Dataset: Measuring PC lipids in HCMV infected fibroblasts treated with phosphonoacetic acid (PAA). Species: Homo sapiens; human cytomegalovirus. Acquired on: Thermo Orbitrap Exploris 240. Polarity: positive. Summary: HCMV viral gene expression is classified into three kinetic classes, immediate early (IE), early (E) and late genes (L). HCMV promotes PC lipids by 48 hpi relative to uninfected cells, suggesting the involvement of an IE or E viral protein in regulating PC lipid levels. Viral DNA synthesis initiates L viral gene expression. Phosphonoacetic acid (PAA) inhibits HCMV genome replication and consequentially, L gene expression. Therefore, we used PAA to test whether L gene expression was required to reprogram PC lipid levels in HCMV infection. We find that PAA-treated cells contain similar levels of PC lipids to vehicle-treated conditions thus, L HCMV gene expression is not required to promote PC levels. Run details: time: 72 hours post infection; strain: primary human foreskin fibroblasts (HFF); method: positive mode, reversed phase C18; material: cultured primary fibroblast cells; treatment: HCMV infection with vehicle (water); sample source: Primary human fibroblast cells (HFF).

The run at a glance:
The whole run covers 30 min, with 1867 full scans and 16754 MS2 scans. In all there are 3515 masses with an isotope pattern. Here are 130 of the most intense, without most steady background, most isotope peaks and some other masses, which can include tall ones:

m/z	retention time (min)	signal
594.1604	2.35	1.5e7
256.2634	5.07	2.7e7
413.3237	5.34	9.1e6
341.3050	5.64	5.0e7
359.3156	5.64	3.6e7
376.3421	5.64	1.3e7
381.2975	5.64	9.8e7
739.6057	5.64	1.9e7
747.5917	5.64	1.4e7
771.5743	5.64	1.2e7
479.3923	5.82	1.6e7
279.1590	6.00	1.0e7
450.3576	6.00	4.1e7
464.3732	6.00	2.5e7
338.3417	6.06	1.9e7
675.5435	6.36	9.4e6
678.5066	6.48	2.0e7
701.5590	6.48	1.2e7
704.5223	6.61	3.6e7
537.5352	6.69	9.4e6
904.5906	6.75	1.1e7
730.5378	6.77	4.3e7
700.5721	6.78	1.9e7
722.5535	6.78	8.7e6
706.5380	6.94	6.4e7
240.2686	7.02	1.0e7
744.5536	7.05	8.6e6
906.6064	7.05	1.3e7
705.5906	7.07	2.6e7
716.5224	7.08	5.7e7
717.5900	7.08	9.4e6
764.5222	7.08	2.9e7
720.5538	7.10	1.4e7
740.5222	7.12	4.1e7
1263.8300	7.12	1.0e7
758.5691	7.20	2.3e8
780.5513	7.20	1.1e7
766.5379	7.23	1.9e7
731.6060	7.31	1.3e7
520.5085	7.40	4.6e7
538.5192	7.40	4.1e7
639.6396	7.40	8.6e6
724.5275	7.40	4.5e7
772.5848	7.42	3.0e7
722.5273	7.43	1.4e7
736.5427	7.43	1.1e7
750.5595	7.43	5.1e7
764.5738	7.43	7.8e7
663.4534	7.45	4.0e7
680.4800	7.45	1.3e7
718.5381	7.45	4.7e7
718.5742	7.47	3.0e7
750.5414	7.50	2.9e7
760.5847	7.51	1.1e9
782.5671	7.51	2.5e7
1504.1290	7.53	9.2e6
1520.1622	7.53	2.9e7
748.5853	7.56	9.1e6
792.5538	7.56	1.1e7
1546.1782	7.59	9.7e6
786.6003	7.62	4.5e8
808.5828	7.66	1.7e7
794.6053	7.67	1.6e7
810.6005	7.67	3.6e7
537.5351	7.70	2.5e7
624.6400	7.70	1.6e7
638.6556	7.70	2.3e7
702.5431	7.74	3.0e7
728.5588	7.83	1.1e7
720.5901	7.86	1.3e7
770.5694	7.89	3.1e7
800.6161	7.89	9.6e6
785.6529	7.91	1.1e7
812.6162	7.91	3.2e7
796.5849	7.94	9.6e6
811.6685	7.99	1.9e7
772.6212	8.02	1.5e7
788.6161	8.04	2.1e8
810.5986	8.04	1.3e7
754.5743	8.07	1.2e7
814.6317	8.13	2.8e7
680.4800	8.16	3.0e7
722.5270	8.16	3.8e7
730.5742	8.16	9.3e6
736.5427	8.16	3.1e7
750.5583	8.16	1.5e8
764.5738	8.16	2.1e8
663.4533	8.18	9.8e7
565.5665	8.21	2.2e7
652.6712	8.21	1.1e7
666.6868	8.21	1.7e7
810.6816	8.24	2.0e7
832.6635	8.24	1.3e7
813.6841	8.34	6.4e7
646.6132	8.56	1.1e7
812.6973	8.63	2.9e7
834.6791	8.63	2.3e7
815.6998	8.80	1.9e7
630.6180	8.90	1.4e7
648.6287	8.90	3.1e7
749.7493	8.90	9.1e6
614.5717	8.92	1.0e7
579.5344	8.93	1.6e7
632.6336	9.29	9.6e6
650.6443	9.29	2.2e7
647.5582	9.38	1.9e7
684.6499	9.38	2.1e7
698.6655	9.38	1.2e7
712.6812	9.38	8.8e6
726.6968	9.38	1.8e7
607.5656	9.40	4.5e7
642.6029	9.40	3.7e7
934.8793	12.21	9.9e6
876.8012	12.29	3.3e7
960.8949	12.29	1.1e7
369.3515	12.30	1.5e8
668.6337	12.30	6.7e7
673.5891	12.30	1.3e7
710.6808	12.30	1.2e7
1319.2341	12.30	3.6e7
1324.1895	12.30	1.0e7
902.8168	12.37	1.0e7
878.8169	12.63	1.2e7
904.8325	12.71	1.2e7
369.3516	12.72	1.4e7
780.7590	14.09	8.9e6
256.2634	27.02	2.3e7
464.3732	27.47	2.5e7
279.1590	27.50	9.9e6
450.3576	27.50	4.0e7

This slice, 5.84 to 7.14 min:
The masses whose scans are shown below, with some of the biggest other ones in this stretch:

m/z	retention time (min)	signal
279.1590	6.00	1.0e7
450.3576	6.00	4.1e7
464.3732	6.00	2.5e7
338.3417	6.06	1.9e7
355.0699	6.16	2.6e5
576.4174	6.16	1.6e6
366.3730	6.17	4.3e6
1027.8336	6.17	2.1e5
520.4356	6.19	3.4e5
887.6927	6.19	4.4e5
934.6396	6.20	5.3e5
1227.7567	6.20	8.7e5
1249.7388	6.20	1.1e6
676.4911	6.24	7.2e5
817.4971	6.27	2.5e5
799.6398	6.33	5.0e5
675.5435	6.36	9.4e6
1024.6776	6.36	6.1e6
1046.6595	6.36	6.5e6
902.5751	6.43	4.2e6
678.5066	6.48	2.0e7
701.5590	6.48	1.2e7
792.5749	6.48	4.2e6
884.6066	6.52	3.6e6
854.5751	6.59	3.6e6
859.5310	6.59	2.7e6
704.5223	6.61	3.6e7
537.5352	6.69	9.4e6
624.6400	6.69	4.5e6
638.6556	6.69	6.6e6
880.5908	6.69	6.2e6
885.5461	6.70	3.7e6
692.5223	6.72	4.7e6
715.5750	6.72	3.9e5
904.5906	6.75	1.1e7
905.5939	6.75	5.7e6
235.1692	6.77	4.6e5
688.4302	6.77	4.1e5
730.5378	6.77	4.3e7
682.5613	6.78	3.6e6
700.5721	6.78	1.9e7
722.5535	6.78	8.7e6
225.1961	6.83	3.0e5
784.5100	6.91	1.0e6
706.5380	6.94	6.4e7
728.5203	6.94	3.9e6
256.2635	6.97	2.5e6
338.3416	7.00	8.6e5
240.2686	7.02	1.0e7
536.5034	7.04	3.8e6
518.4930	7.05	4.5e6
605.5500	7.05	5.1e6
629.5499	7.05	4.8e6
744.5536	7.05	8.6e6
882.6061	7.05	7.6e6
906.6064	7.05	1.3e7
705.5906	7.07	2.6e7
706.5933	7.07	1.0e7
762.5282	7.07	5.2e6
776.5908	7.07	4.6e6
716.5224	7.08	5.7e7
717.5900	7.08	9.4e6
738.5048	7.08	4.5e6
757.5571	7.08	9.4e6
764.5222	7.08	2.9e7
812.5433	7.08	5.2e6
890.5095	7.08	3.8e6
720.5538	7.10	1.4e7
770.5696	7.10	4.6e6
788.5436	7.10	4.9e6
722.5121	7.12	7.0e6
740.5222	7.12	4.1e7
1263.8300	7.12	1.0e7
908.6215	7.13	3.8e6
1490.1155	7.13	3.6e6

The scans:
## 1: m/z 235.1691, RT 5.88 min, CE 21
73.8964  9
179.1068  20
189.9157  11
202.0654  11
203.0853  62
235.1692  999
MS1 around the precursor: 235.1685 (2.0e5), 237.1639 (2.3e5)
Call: Tentative composition C15H23O2+.

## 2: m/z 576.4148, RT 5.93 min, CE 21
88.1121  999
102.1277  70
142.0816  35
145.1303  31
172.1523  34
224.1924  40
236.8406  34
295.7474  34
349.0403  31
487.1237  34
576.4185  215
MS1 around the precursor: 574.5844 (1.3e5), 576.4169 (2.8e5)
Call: No confident match or formula.

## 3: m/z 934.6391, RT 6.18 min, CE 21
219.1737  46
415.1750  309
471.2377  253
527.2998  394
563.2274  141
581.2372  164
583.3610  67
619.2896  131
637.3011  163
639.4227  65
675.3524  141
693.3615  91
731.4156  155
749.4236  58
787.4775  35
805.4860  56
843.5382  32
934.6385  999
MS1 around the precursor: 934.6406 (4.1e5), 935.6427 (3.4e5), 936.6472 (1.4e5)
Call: Tentatively CC(C)(C)c1cc(CCC(=O)OCC(CO)(COC(=O)CCc2cc(C(C)(C)C)c(O)c(C(C)(C)C)c2)COC(=O)CCc2cc(C(C)(C)C)c(O)c(C(C)(C)C)c2)cc(C(C)(C)C)c1O or a related isomer (C56H84O10, [M+NH4]+). Estimated probability 0.51.
Fragment ions:
- 219.1737 = C15H23O+
- 415.1750 = C23H27O7+
- 471.2377 = C27H35O7+
- 527.2998 = C31H43O7+
- 581.2372 = C32H37O10+
- 637.3011 = C36H45O10+
- 693.3615 = C40H53O10+
- 749.4236 = C44H61O10+
- 805.4860 = C48H69O10+
- 934.6385 = C56H88NO10+ (precursor)
Candidates for C56H84O10 [M+NH4]+, with the chance of each:
- 39% CC(C)(C)c1cc(CCC(=O)OCC(CO)(COC(=O)CCc2cc(C(C)(C)C)c(O)c(C(C)(C)C)c2)COC(=O)CCc2cc(C(C)(C)C)c(O)c(C(C)(C)C)c2)cc(C(C)(C)C)c1O
- 61% other

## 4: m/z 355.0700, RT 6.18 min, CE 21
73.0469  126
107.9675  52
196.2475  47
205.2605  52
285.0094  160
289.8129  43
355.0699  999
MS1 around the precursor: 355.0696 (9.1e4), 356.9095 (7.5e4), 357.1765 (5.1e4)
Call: Likely siloxane background ion. A better scan would help confirm this. Estimated probability 0.93.

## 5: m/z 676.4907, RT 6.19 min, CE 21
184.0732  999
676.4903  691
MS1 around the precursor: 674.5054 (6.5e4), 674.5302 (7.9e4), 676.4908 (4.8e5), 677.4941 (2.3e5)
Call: Ion C36H71NO8P+, likely [M+H]+ of C36H70NO8P; structure open. Estimated probability 0.97. Class: Glycerophospholipids.
Fragment ions:
- 184.0732 = C5H15NO4P+
- 676.4903 = C36H71NO8P+ (precursor)

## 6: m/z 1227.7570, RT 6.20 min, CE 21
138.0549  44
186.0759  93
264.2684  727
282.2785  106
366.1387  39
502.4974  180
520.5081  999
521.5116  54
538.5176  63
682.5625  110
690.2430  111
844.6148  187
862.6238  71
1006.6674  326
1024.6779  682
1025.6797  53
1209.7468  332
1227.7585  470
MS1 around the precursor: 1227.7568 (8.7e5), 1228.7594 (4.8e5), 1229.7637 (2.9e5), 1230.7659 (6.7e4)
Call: Composition C60H111N2O23+; not identified further. Estimated probability 0.98. Class: Sphingolipids.
Fragment ions:
- 138.0549 = C7H8NO2+
- 186.0759 = C8H12NO4+
- 264.2684 = C18H34N+
- 282.2785 = C18H36NO+
- 502.4974 = C34H64NO+
- 844.6148 = C46H86NO12+
- 862.6238 = C46H88NO13+
- 1006.6674 = C52H96NO17+
- 1024.6779 = C52H98NO18+
- 1209.7468 = C60H109N2O22+ (loss of H2O)
- 1227.7585 = C60H111N2O23+ (precursor)

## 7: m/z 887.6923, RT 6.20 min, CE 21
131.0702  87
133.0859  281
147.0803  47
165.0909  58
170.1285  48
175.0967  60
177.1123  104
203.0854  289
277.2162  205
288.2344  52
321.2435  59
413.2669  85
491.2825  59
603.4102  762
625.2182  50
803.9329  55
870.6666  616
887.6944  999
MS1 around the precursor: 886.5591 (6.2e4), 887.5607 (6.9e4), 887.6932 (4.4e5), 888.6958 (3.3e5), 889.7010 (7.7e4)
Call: Precursor loses NH3 to 870.6666.

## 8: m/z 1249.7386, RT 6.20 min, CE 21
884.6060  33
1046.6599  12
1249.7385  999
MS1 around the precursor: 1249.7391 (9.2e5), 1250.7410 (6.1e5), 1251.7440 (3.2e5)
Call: Ion C60H110N2NaO23+, likely [M+Na]+ of C60H110N2O23; structure open. Estimated probability 0.86. Class: Sphingolipids.
Fragment ions:
- 884.6060 = C46H87NNaO13+
- 1046.6599 = C52H97NNaO18+
- 1249.7385 = C60H110N2NaO23+ (precursor)
Candidates for C60H110N2O23 [M+Na]+, with the chance of each:
- 14% Gb4Cer d18:1/16:0, CCCCCCCCCCCCCC=CC(O)C(COC1OC(CO)C(OC2OC(CO)C(OC3OC(CO)C(O)C(OC4OC(CO)C(O)C(O)C4NC(C)=O)C3O)C(O)C2O)C(O)C1O)NC(=O)CCCCCCCCCCCCCCC
- 3% iGb4Cer d18:0/16:1, CCCCCCC=CCCCCCCCC(=O)NC(COC1OC(CO)C(OC2OC(CO)C(O)C(OC3OC(CO)C(O)C(OC4OC(CO)C(O)C(O)C4NC(C)=O)C3O)C2O)C(O)C1O)C(O)CCCCCCCCCCCCCCC
- 83% other

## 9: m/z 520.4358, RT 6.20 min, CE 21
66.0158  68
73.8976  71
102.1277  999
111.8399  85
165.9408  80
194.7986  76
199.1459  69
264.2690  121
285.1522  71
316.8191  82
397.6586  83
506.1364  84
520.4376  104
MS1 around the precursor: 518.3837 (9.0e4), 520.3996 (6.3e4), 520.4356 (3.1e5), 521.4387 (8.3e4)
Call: Ranked ion formulas (unconfirmed): C32H58NO4+, score 0.58. If C32H58NO4+: fragment formulas: 264.2690 C18H34N+, 102.1277 C6H16N+.

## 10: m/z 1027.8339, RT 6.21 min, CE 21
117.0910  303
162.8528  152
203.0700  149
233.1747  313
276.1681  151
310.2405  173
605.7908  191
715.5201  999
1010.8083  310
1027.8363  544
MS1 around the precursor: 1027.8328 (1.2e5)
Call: Precursor loses NH3 to 1010.8083.

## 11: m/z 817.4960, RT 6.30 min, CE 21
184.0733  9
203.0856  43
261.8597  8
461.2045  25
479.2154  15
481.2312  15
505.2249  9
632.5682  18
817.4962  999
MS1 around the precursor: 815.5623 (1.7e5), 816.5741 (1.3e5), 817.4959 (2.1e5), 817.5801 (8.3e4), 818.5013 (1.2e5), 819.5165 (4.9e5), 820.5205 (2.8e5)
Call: Tentative composition C44H75NaO10P+.
Fragment ions:
- 203.0856 = C16H11+
- 479.2154 = C23H37NaO7P+
- 481.2312 = C23H39NaO7P+
- 817.4962 = C44H75NaO10P+ (precursor)

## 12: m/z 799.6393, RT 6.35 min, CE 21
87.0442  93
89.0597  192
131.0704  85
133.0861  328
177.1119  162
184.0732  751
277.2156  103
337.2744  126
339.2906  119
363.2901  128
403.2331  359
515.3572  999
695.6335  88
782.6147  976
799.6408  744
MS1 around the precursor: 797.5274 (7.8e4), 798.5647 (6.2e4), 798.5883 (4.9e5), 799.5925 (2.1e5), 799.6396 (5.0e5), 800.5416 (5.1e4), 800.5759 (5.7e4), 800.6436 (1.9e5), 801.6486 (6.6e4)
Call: Unknown.

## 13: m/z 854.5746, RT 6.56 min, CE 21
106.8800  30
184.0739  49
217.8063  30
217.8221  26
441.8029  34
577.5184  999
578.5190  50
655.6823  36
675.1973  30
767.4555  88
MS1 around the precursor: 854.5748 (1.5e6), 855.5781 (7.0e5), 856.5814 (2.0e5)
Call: Level 3: PI 34:1 | C43H81O13P | [M+NH4]+.
Fragment ions:
- 577.5184 = C37H69O4+

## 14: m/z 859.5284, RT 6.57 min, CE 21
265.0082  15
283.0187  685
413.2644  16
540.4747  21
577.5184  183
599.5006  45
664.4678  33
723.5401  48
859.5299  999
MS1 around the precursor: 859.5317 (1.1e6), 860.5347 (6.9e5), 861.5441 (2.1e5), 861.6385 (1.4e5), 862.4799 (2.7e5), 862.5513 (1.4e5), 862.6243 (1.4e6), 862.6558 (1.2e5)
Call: Elutes with scan 13, and the two masses fit one molecule, C43H81O13P, as [M+NH4]+ there and [M+Na]+ here. That would make the ion C43H81NaO13P+.
Fragment ions:
- 283.0187 = C6H13NaO9P+
- 577.5184 = C37H69O4+
- 599.5006 = C37H68NaO4+
- 723.5401 = C42H75O9+
- 859.5299 = C43H81NaO13P+ (precursor)

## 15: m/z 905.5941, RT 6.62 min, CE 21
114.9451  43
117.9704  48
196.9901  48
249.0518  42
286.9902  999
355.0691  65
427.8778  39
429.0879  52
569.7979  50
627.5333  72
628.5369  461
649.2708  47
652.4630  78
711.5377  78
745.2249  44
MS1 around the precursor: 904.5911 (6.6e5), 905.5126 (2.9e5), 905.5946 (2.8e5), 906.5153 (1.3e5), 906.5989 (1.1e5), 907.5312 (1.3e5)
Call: Tentative composition C47H87NO13P+. What was isolated is the M+1 isotope of that ion. Estimated probability 0.85. The spectrum may be mixed.

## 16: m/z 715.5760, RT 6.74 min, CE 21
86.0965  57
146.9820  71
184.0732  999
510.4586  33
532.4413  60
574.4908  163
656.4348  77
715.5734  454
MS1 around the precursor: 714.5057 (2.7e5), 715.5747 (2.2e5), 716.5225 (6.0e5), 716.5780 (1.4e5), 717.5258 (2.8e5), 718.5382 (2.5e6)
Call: Probably SM 35:2;O2, C40H79N2O6P, as [M+H]+. Estimated probability 0.86.
Fragment ions:
- 86.0965 = C5H12N+
- 184.0732 = C5H15NO4P+
- 715.5734 = C40H80N2O6P+ (precursor)

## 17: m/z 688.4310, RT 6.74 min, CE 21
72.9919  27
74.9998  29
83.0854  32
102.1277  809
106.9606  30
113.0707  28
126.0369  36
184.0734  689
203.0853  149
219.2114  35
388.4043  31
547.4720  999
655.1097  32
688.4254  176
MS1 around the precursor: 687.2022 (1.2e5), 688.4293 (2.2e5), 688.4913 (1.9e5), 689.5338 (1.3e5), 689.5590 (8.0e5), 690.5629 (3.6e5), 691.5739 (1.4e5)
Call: Ranked ion formulas (unconfirmed): C37H64NNaO7P+, score 0.10.

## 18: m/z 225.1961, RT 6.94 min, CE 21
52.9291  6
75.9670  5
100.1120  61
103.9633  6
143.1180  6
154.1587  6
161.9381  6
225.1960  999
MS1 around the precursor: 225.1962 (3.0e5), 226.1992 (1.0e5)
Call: Tentatively Dicyclohexylurea, O=C(NC1CCCCC1)NC1CCCCC1 (C13H24N2O, [M+H]+). Estimated probability 0.66.
Fragment ions:
- 100.1120 = C6H14N+
- 143.1180 = C7H15N2O+ (loss of C6H10)
- 154.1587 = C10H20N+ (loss of C3H5NO)
- 225.1960 = C13H25N2O+ (precursor)
Candidates for C13H24N2O [M+H]+, with the chance of each:
- 66% Dicyclohexylurea, O=C(NC1CCCCC1)NC1CCCCC1
- 34% other

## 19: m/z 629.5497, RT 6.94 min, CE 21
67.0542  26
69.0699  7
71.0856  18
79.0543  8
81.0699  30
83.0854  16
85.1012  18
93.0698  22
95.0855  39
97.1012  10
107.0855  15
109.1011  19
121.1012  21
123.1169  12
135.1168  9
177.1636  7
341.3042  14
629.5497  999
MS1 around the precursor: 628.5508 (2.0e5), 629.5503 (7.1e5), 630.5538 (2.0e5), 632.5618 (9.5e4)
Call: Tentative composition C41H73O4+. Estimated probability 0.74.
Fragment ions:
- 67.0542 = C5H7+
- 69.0699 = C5H9+
- 71.0856 = C5H11+
- 79.0543 = C6H7+
- 81.0699 = C6H9+
- 83.0854 = C6H11+
- 85.1012 = C6H13+
- 93.0698 = C7H9+
- 95.0855 = C7H11+
- 97.1012 = C7H13+
- 107.0855 = C8H11+
- 109.1011 = C8H13+
- 121.1012 = C9H13+
- 123.1169 = C9H15+
- 135.1168 = C10H15+
- 177.1636 = C13H21+
- 341.3042 = C21H41O3+
- 629.5497 = C41H73O4+ (precursor)

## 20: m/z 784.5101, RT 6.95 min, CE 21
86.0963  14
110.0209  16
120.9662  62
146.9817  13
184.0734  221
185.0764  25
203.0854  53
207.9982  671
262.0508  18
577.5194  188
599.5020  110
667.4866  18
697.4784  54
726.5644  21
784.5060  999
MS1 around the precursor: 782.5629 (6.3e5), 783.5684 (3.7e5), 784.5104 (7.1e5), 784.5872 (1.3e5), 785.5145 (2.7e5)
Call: Ion C40H76NNaO10P+, likely [M+Na]+ of C40H76NO10P; structure open. Estimated probability 0.77. Class: Glycerophospholipids.
Fragment ions:
- 203.0854 = C16H11+
- 207.9982 = C3H8NNaO6P+
- 577.5194 = C37H69O4+
- 784.5060 = C40H76NNaO10P+ (precursor)

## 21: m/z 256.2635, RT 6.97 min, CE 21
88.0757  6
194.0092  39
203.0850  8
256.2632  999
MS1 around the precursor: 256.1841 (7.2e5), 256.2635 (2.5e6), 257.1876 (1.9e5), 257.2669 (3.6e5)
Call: Tentative composition C16H34NO+. Possibly formed in the source.

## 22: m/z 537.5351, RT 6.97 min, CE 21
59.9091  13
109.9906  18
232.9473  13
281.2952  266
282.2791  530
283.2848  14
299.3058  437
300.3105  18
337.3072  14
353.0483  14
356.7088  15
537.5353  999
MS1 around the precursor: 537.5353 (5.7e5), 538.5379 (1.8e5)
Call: Tentatively N-[2-(hexadecanoylamino)ethyl]hexadecanamide, CCCCCCCCCCCCCCCC(=O)NCCNC(=O)CCCCCCCCCCCCCCC or a related isomer (C34H68N2O2, [M+H]+). Estimated probability 0.50. Class: Fatty Acyls.
Fragment ions:
- 281.2952 = C18H37N2+
- 282.2791 = C18H36NO+
- 299.3058 = C18H39N2O+
- 537.5353 = C34H69N2O2+ (precursor)
Candidates for C34H68N2O2 [M+H]+, with the chance of each:
- 39% N-[2-(hexadecanoylamino)ethyl]hexadecanamide, CCCCCCCCCCCCCCCC(=O)NCCNC(=O)CCCCCCCCCCCCCCC
- 61% other

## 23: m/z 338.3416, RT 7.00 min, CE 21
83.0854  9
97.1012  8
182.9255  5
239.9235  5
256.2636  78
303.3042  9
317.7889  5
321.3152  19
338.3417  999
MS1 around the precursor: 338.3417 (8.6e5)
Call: Ion C22H44NO+, likely [M+H]+ of C22H43NO; structure open. Estimated probability 0.74.
Fragment ions:
- 83.0854 = C6H11+
- 97.1012 = C7H13+
- 256.2636 = C16H34NO+ (loss of C6H10)
- 303.3042 = C22H39+ (loss of H2O + NH3)
- 321.3152 = C22H41O+ (loss of NH3)
- 338.3417 = C22H44NO+ (precursor)
Candidates for C22H43NO [M+H]+, with the chance of each:
- 11% N-cyclohexylhexadecanamide, CCCCCCCCCCCCCCCC(=O)NC1CCCCC1
- 89% other

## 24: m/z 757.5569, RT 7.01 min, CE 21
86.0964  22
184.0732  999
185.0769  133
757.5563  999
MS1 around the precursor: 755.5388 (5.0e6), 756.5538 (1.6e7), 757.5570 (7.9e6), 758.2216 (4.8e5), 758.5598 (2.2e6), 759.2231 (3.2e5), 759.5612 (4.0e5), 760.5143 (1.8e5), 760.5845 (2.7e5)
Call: Probably PC 34:3, C42H78NO8P, as [M+H]+. What was isolated is the M+1 isotope of that ion. Estimated probability 0.79.

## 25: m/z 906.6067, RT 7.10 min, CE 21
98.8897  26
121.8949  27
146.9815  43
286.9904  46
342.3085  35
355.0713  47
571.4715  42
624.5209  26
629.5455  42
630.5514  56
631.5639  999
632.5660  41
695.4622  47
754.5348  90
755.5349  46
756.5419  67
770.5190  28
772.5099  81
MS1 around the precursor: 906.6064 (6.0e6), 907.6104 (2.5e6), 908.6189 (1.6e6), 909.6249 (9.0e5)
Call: Probably PI 38:3, C47H85O13P, as [M+NH4]+. This ion alone may not settle the call. Estimated probability 0.89.
Fragment ions:
- 571.4715 = C37H63O4+
- 631.5639 = C41H75O4+
- 756.5419 = C45H74NO8+

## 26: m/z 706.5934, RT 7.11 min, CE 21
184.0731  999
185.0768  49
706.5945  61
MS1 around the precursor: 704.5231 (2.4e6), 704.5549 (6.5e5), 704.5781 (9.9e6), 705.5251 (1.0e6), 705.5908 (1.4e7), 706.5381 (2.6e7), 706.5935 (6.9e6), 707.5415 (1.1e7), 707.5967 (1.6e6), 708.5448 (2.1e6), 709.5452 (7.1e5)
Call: Composition C39H82N2O6P+; not identified further. Estimated probability 0.97. Class: Sphingolipids. What was isolated is the M+1 isotope of that ion. The spectrum may be mixed.

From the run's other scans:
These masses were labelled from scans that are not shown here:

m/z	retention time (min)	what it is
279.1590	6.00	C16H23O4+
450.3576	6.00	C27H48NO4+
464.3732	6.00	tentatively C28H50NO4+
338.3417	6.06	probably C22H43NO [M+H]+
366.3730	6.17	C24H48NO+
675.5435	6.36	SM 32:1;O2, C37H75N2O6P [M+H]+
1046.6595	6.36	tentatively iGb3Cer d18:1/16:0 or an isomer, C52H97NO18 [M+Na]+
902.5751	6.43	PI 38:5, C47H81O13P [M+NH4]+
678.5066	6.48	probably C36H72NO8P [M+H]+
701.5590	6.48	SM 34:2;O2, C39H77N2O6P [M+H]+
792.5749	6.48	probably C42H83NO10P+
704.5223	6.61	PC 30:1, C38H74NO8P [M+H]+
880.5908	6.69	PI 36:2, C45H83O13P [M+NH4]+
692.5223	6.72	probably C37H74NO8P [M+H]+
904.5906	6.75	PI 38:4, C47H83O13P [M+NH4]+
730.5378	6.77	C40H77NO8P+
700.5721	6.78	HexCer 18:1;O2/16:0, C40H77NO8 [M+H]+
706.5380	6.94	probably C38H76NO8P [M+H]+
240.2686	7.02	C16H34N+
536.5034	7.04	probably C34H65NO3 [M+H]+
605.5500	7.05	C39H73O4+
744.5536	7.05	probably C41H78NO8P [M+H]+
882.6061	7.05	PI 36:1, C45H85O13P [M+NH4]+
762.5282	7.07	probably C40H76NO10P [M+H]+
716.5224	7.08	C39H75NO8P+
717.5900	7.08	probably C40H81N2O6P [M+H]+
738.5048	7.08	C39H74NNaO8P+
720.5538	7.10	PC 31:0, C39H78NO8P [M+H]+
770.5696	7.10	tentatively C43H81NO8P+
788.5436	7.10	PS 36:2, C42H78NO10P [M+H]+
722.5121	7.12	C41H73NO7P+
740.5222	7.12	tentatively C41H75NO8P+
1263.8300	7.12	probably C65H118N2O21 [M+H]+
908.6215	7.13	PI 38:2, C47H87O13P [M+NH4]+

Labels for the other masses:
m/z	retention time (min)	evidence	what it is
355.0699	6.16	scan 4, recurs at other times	probably a siloxane background ion (perhaps background, or a peak's tail)
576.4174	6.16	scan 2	not assigned
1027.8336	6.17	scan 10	not assigned
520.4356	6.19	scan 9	not assigned
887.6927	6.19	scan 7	not assigned
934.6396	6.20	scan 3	tentatively CC(C)(C)c1cc(CCC(=O)OCC(CO)(COC(=O)CCc2cc(C(C)(C)C)c(O)c(C(C)(C)C)c2)COC(=O)CCc2cc(C(C)(C)C)c(O)c(C(C)(C)C)c2)cc(C(C)(C)C)c1O or an isomer, C56H84O10 [M+NH4]+, usually a lab contaminant
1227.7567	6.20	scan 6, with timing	probably [M+H]+ of the molecule that gives 1249.7388 (C60H110N2O23)
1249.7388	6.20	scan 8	probably C60H110N2O23 [M+Na]+
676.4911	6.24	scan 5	probably C36H70NO8P [M+H]+
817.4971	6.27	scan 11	tentatively C44H75NaO10P+
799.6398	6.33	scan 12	not assigned
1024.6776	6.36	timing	probably [M+H]+ of the molecule that gives 1046.6595 (tentatively iGb3Cer d18:1/16:0 or an isomer)
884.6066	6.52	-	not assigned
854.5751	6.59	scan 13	PI 34:1, C43H81O13P [M+NH4]+
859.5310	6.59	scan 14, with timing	probably [M+Na]+ of the molecule that gives 854.5751 (PI 34:1)
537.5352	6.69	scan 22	tentatively N-[2-(hexadecanoylamino)ethyl]hexadecanamide or an isomer, C34H68N2O2 [M+H]+, usually a lab contaminant
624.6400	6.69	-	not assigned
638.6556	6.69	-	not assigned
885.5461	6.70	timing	probably [M+Na]+ of the molecule that gives 880.5908 (PI 36:2)
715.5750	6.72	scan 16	likely SM 35:2;O2, C40H79N2O6P [M+H]+
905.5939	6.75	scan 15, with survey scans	probably an isotope peak of 904.5906
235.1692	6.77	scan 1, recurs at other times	tentatively C15H23O2+ (perhaps background, or a peak's tail)
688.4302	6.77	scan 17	not assigned
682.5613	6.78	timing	probably [M+H-H2O]+ of the molecule that gives 700.5721 (HexCer 18:1;O2/16:0)
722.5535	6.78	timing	probably [M+Na]+ of the molecule that gives 700.5721 (HexCer 18:1;O2/16:0)
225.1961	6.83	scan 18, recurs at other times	tentatively Dicyclohexylurea, C13H24N2O [M+H]+, usually a lab contaminant (perhaps background, or a peak's tail)
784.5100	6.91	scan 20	probably C40H76NO10P [M+Na]+
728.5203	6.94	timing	probably [M+Na]+ of the molecule that gives 706.5380 (C38H76NO8P)
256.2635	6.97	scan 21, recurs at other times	tentatively C16H34NO+ (perhaps background, or a peak's tail)
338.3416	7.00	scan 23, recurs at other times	probably C22H43NO [M+H]+ (perhaps background, or a peak's tail)
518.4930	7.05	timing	probably [M+H-H2O]+ of the molecule that gives 536.5034 (C34H65NO3)
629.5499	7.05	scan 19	tentatively C41H73O4+
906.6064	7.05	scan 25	likely PI 38:3, C47H85O13P [M+NH4]+
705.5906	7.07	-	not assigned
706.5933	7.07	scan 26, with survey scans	probably an isotope peak of 705.5906
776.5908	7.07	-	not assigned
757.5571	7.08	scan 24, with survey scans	probably an isotope peak of 756.5541
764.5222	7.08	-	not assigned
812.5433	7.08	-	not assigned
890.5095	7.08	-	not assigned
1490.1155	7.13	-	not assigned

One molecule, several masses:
- At 6.20 min, 2 masses probably come from one molecule, C60H110N2O23: 1249.7388 [M+Na]+ and 1227.7567 [M+H]+.
- At 6.36 min, 2 masses probably come from one molecule, tentatively iGb3Cer d18:1/16:0 or an isomer (C52H97NO18): 1046.6595 [M+Na]+ and 1024.6776 [M+H]+.
- At 6.59 min, 2 masses probably come from one molecule, PI 34:1 (C43H81O13P): 854.5751 [M+NH4]+ and 859.5310 [M+Na]+.
- At 6.69 min, 2 masses probably come from one molecule, PI 36:2 (C45H83O13P): 880.5908 [M+NH4]+ and 885.5461 [M+Na]+.
- At 6.78 min, 3 masses probably come from one molecule, HexCer 18:1;O2/16:0 (C40H77NO8): 700.5721 [M+H]+, 722.5535 [M+Na]+ and 682.5613 [M+H-H2O]+.
- At 6.94 min, 2 masses probably come from one molecule, C38H76NO8P: 706.5380 [M+H]+ and 728.5203 [M+Na]+.
- At 7.04 min, 2 masses probably come from one molecule, C34H65NO3: 536.5034 [M+H]+ and 518.4930 [M+H-H2O]+.